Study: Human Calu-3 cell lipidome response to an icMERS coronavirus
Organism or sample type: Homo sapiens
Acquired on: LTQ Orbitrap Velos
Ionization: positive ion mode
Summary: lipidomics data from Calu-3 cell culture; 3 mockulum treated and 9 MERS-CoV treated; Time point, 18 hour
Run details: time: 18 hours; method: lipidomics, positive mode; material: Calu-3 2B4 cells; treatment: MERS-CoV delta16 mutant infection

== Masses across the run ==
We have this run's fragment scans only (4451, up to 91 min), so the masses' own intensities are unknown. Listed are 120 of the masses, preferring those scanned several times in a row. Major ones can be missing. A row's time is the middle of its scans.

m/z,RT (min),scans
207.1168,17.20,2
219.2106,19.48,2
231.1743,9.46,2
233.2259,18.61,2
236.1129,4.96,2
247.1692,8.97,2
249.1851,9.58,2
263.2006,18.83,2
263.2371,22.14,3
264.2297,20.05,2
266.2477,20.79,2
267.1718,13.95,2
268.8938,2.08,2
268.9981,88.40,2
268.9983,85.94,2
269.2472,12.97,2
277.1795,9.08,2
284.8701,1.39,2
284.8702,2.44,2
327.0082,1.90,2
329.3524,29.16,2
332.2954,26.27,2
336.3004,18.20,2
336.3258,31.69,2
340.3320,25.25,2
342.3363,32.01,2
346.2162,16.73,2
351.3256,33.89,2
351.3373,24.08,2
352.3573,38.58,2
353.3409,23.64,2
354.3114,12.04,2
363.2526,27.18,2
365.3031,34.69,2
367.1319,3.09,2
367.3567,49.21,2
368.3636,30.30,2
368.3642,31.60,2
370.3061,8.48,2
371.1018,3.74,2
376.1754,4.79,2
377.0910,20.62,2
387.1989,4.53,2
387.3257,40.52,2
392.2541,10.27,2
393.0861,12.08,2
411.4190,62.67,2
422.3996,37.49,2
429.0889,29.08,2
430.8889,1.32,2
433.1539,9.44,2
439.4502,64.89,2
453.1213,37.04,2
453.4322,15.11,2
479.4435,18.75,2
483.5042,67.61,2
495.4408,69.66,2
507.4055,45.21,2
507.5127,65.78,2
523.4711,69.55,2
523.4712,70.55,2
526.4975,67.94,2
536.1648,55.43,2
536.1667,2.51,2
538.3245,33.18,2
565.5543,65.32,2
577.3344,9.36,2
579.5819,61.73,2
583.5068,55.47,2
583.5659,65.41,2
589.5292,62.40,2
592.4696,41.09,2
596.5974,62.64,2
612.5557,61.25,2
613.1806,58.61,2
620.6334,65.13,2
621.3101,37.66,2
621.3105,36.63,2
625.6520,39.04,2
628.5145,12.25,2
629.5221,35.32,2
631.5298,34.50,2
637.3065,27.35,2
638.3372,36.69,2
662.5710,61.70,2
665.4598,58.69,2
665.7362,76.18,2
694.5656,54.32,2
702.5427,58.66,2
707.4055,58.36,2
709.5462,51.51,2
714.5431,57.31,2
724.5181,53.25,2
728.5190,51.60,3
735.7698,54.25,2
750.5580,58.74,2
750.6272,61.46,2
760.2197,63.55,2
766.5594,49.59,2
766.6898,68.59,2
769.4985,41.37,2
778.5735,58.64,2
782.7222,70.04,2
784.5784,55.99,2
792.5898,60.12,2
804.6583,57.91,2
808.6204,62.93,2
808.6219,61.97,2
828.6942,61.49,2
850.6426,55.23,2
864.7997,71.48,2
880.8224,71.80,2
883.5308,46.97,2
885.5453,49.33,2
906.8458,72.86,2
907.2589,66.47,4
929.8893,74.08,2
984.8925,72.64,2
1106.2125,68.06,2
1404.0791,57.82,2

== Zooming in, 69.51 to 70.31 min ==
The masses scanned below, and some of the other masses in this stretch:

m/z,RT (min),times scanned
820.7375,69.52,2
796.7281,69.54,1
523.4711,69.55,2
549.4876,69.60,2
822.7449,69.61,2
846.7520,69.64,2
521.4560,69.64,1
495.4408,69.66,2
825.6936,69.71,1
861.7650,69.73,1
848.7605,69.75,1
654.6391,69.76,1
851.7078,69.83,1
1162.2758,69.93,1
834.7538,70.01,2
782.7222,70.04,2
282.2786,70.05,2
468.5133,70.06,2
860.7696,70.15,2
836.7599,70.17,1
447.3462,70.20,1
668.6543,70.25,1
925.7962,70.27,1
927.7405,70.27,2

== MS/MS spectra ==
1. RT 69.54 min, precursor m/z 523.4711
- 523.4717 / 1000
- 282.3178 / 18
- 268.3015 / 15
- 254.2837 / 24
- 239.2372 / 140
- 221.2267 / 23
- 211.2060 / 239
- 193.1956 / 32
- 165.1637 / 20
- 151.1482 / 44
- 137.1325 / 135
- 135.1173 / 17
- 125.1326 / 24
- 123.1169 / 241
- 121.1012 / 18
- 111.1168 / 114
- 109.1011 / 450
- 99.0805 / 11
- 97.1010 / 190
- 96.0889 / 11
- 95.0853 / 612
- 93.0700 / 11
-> The ion is C33H63O4+.
Peak formulas, by exact mass:
  95.0853: C7H11+
  97.1010: C7H13+
  109.1011: C8H13+
  111.1168: C8H15+
  123.1169: C9H15+
  137.1325: C10H17+
  151.1482: C11H19+
  193.1956: C14H25+
  211.2060: C14H27O+
  239.2372: C16H31O+
  523.4717: C33H63O4+ precursor

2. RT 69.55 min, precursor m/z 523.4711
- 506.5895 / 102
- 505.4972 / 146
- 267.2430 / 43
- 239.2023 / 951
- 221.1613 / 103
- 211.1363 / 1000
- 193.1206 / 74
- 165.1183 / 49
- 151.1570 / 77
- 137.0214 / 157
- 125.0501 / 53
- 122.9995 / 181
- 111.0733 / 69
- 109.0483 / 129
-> The ion is C33H63O4+. A better scan would help confirm this.

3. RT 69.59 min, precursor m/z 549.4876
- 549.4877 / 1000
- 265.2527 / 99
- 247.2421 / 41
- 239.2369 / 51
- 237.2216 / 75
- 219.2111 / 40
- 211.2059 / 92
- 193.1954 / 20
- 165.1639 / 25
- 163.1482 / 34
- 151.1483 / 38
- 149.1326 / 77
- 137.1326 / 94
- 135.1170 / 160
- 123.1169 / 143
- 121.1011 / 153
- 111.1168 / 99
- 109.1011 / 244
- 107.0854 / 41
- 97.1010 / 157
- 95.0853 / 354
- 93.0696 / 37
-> The ion is C35H65O4+.
Peak formulas, by exact mass:
  93.0696: C7H9+
  95.0853: C7H11+
  97.1010: C7H13+
  107.0854: C8H11+
  109.1011: C8H13+
  111.1168: C8H15+
  121.1011: C9H13+
  123.1169: C9H15+
  135.1170: C10H15+
  137.1326: C10H17+
  149.1326: C11H17+
  151.1483: C11H19+
  163.1482: C12H19+
  165.1639: C12H21+
  193.1954: C14H25+
  211.2059: C14H27O+
  219.2111: C16H27+
  237.2216: C16H29O+
  239.2369: C16H31O+
  247.2421: C18H31+
  265.2527: C18H33O+
  549.4877: C35H65O4+ precursor

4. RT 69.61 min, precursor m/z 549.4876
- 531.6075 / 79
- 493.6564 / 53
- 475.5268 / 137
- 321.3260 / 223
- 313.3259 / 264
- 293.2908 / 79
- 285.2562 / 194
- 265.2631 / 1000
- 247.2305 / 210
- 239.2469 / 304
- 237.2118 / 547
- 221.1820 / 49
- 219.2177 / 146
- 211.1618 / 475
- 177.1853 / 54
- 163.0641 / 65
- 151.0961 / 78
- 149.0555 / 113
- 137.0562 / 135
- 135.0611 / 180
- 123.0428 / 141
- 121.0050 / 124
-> Tentative composition C35H65O4+. A better scan would help confirm this.

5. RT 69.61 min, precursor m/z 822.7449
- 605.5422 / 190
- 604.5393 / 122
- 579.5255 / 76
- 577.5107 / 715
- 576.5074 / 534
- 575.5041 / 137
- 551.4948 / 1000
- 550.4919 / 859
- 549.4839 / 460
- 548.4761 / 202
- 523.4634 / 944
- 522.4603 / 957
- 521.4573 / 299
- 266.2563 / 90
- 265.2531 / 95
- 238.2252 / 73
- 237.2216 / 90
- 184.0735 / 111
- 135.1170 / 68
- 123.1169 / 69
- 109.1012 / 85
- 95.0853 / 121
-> Tentative composition C51H98NO6+. What was isolated is the M+2 isotope of that ion.

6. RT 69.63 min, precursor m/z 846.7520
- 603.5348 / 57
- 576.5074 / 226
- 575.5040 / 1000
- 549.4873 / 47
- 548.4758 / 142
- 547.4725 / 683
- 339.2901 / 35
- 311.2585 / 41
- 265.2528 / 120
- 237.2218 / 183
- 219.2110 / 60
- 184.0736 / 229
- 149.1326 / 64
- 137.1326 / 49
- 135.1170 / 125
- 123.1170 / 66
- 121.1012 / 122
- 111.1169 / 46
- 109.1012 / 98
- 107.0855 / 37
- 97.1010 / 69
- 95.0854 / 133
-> triacylglycerol; TG 50:3; C53H96O6; [M+NH4]+. Sum composition; the individual chains are not resolved.
Peak formulas, by exact mass:
  95.0854: C7H11+
  97.1010: C7H13+
  109.1012: C8H13+
  111.1169: C8H15+
  121.1012: C9H13+
  123.1170: C9H15+
  135.1170: C10H15+
  137.1326: C10H17+
  149.1326: C11H17+
  219.2110: C16H27+
  237.2218: C16H29O+
  265.2528: C18H33O+
  311.2585: C19H35O3+
  547.4725: C35H63O4+
  549.4873: C35H65O4+
  575.5040: C37H67O4+
  603.5348: C39H71O4+

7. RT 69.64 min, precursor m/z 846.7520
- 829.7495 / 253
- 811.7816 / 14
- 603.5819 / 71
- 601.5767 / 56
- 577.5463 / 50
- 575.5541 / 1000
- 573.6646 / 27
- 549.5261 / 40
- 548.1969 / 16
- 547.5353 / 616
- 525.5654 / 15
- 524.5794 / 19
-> Tentative composition C53H100NO6+. A better scan would help confirm this.

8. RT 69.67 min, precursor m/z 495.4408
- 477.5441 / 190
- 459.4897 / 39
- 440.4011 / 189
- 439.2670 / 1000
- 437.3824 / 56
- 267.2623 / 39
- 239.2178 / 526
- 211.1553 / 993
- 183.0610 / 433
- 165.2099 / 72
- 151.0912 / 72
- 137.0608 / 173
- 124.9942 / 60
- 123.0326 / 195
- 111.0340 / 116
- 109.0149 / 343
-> The ion is C31H59O4+. A better scan would help confirm this.

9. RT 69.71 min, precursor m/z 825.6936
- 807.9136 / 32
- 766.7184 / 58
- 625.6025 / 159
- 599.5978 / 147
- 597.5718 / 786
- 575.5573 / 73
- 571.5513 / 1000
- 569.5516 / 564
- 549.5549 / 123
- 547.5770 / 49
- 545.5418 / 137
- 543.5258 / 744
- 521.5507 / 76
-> Tentative composition C51H94NaO6+. A better scan would help confirm this.

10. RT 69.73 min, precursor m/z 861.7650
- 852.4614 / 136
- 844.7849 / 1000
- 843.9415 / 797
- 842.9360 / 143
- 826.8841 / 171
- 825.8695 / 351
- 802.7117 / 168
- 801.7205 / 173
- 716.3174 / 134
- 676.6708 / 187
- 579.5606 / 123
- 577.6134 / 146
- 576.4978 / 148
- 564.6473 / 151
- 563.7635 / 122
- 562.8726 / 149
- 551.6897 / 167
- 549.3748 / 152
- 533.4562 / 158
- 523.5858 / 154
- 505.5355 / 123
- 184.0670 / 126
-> Tentative composition C53H101N2O6+. Another ion of the same compound would help confirm this.

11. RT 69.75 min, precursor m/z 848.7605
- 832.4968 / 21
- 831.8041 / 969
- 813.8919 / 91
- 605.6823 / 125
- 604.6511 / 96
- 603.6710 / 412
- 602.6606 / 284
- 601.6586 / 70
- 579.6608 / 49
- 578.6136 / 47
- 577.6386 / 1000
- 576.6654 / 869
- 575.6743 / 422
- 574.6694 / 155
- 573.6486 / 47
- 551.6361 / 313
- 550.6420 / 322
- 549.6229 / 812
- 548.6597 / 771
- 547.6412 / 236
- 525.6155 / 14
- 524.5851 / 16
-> Tentative composition C53H100NO6+. What was isolated is the M+2 isotope of that ion.

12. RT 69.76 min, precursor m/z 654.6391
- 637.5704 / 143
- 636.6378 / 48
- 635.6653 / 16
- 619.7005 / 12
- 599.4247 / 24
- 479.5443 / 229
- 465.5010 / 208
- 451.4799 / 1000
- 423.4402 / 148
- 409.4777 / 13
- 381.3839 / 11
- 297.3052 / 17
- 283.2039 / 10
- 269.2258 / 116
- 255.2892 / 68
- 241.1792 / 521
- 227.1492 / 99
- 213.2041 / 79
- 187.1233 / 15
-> Tentative composition C41H84NO4+.

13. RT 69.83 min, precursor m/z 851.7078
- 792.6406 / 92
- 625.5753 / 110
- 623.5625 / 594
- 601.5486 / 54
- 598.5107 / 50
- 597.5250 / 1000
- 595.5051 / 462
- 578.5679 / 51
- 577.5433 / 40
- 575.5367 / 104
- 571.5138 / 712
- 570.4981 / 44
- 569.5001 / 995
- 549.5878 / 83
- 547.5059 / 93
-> Likely formula C53H96O6 ([M+Na]+, ion C53H96NaO6+). A better scan would help confirm this.
Peak formulas, by exact mass:
  547.5059: C34H68NaO3+
  575.5367: C36H72NaO3+
  595.5051: C38H68NaO3+
  597.5250: C40H69O3+
  623.5625: C39H75O5+
  625.5753: C39H77O5+

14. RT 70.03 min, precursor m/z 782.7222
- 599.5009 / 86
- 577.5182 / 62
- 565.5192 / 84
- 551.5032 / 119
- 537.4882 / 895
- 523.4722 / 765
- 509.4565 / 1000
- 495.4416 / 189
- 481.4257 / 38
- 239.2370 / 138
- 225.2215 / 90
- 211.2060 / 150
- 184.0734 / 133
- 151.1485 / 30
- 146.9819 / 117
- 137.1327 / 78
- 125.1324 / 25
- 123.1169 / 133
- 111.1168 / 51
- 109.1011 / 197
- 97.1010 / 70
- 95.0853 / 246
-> Lipid: TG 45:0 (C48H92O6, [M+NH4]+).
Peak formulas, by exact mass:
  95.0853: C7H11+
  97.1010: C7H13+
  109.1011: C8H13+
  111.1168: C8H15+
  123.1169: C9H15+
  137.1327: C10H17+
  211.2060: C14H27O+
  225.2215: C15H29O+
  239.2370: C16H31O+
  495.4416: C31H59O4+
  509.4565: C32H61O4+
  523.4722: C33H63O4+
  537.4882: C34H65O4+
  551.5032: C35H67O4+
  565.5192: C36H69O4+

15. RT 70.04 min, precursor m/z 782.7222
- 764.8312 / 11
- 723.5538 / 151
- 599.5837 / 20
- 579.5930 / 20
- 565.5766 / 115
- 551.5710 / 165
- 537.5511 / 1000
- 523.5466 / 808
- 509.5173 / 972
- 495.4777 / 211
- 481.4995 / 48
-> Tentative composition C48H96NO6+.
Peak formulas, by exact mass:
  481.4995: C32H65O2+
  495.4777: C32H63O3+
  523.5466: C35H71O2+

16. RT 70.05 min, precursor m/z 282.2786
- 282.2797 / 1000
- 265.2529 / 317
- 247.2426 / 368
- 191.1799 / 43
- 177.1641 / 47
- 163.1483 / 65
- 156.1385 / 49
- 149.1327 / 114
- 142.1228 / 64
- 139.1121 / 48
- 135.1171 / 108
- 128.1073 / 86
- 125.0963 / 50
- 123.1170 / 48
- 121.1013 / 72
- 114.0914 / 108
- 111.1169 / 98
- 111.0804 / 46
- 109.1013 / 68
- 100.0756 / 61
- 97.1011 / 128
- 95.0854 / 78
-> Tentatively the lipid FA 18:1 amide (C18H35NO, [M+H]+).
Peak formulas, by exact mass:
  95.0854: C7H11+
  97.1011: C7H13+
  100.0756: C5H10NO+
  109.1013: C8H13+
  111.0804: C7H11O+
  111.1169: C8H15+
  114.0914: C6H12NO+
  121.1013: C9H13+
  123.1170: C9H15+
  125.0963: C8H13O+
  128.1073: C7H14NO+
  135.1171: C10H15+
  139.1121: C9H15O+
  142.1228: C8H16NO+
  149.1327: C11H17+
  156.1385: C9H18NO+
  247.2426: C18H31+ loss of H2O + NH3
  265.2529: C18H33O+ loss of NH3
  282.2797: C18H36NO+ precursor

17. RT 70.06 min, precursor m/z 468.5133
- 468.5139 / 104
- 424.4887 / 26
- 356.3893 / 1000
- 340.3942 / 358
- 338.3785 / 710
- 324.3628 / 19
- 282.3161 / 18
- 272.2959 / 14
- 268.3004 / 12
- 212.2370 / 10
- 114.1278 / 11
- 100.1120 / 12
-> The ion is C31H66NO+.
Peak formulas, by exact mass:
  338.3785: C23H48N+
  340.3942: C23H50N+
  356.3893: C23H50NO+
  468.5139: C31H66NO+ precursor

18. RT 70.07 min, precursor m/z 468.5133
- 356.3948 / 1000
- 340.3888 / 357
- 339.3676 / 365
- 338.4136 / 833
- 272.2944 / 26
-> The ion is C31H66NO+. A better scan would help confirm this. Some main peaks are unassigned, so the spectrum may be mixed.

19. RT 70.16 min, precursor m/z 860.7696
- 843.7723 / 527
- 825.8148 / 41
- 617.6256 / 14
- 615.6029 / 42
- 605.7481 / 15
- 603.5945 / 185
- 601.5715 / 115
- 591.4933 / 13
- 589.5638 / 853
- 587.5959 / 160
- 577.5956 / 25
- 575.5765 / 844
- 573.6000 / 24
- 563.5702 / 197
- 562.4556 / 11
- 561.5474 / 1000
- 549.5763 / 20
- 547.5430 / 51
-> Tentative composition C54H102NO6+.
Peak formulas, by exact mass:
  547.5430: C37H71O2+
  575.5765: C39H75O2+

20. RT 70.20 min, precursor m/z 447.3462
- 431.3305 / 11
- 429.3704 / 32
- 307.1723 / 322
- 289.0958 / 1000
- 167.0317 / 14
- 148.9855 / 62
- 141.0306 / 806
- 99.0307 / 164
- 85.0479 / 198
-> Tentative composition C28H47O4+. A better scan would help confirm this. Some main peaks are unassigned, so the spectrum may be mixed.

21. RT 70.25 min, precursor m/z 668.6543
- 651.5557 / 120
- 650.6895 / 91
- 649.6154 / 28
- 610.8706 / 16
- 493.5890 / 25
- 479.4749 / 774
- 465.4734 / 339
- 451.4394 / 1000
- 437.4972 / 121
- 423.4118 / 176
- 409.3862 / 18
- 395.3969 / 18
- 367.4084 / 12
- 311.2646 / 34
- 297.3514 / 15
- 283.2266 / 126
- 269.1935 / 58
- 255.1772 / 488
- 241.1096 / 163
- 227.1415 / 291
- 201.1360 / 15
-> Tentative composition C42H86NO4+.

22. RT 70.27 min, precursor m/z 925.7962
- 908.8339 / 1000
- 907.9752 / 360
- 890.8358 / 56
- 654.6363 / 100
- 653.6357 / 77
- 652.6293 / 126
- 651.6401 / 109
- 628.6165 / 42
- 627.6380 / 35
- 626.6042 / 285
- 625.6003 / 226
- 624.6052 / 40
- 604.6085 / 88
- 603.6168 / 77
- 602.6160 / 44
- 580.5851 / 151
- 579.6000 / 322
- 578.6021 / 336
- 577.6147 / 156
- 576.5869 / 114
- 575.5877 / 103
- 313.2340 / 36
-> Tentative composition C58H105N2O6+. Another ion of the same compound would help confirm this.

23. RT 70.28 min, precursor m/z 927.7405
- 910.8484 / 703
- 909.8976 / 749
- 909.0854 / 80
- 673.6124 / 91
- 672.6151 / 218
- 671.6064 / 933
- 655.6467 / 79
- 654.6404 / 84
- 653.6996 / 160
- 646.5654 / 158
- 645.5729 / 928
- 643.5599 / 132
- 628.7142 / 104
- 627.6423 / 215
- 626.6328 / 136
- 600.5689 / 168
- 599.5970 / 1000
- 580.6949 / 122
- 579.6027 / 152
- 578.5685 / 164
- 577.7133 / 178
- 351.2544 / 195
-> The ion is C59H100NaO6+. A better scan would help confirm this.

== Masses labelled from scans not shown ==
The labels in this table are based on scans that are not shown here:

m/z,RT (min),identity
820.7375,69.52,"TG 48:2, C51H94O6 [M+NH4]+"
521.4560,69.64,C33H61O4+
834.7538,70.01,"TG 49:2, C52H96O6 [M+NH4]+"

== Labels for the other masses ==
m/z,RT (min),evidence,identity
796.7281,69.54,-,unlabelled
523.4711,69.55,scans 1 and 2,C33H63O4+
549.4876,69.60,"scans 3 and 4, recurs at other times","C35H65O4+ (perhaps background, or a peak's tail)"
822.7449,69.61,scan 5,perhaps an isotope peak of C51H98NO6+
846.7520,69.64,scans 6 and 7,"TG 50:3, C53H96O6 [M+NH4]+"
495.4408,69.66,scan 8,probably C31H59O4+
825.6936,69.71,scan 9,tentatively C51H94NaO6+
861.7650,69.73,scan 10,tentatively C53H101N2O6+
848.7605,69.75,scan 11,perhaps an isotope peak of C53H100NO6+
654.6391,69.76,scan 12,tentatively C41H84NO4+
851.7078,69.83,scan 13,probably C53H96O6 [M+Na]+
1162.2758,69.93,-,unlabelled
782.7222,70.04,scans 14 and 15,"TG 45:0, C48H92O6 [M+NH4]+"
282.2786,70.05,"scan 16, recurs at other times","tentatively FA 18:1 amide, C18H35NO [M+H]+, usually a lab contaminant (perhaps background, or a peak's tail)"
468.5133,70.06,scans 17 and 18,C31H66NO+
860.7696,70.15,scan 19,tentatively C54H102NO6+
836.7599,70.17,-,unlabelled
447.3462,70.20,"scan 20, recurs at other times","tentatively C28H47O4+ (the spectrum may be mixed) (perhaps background, or a peak's tail)"
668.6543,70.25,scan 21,tentatively C42H86NO4+
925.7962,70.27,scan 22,tentatively C58H105N2O6+
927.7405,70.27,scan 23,probably C59H100NaO6+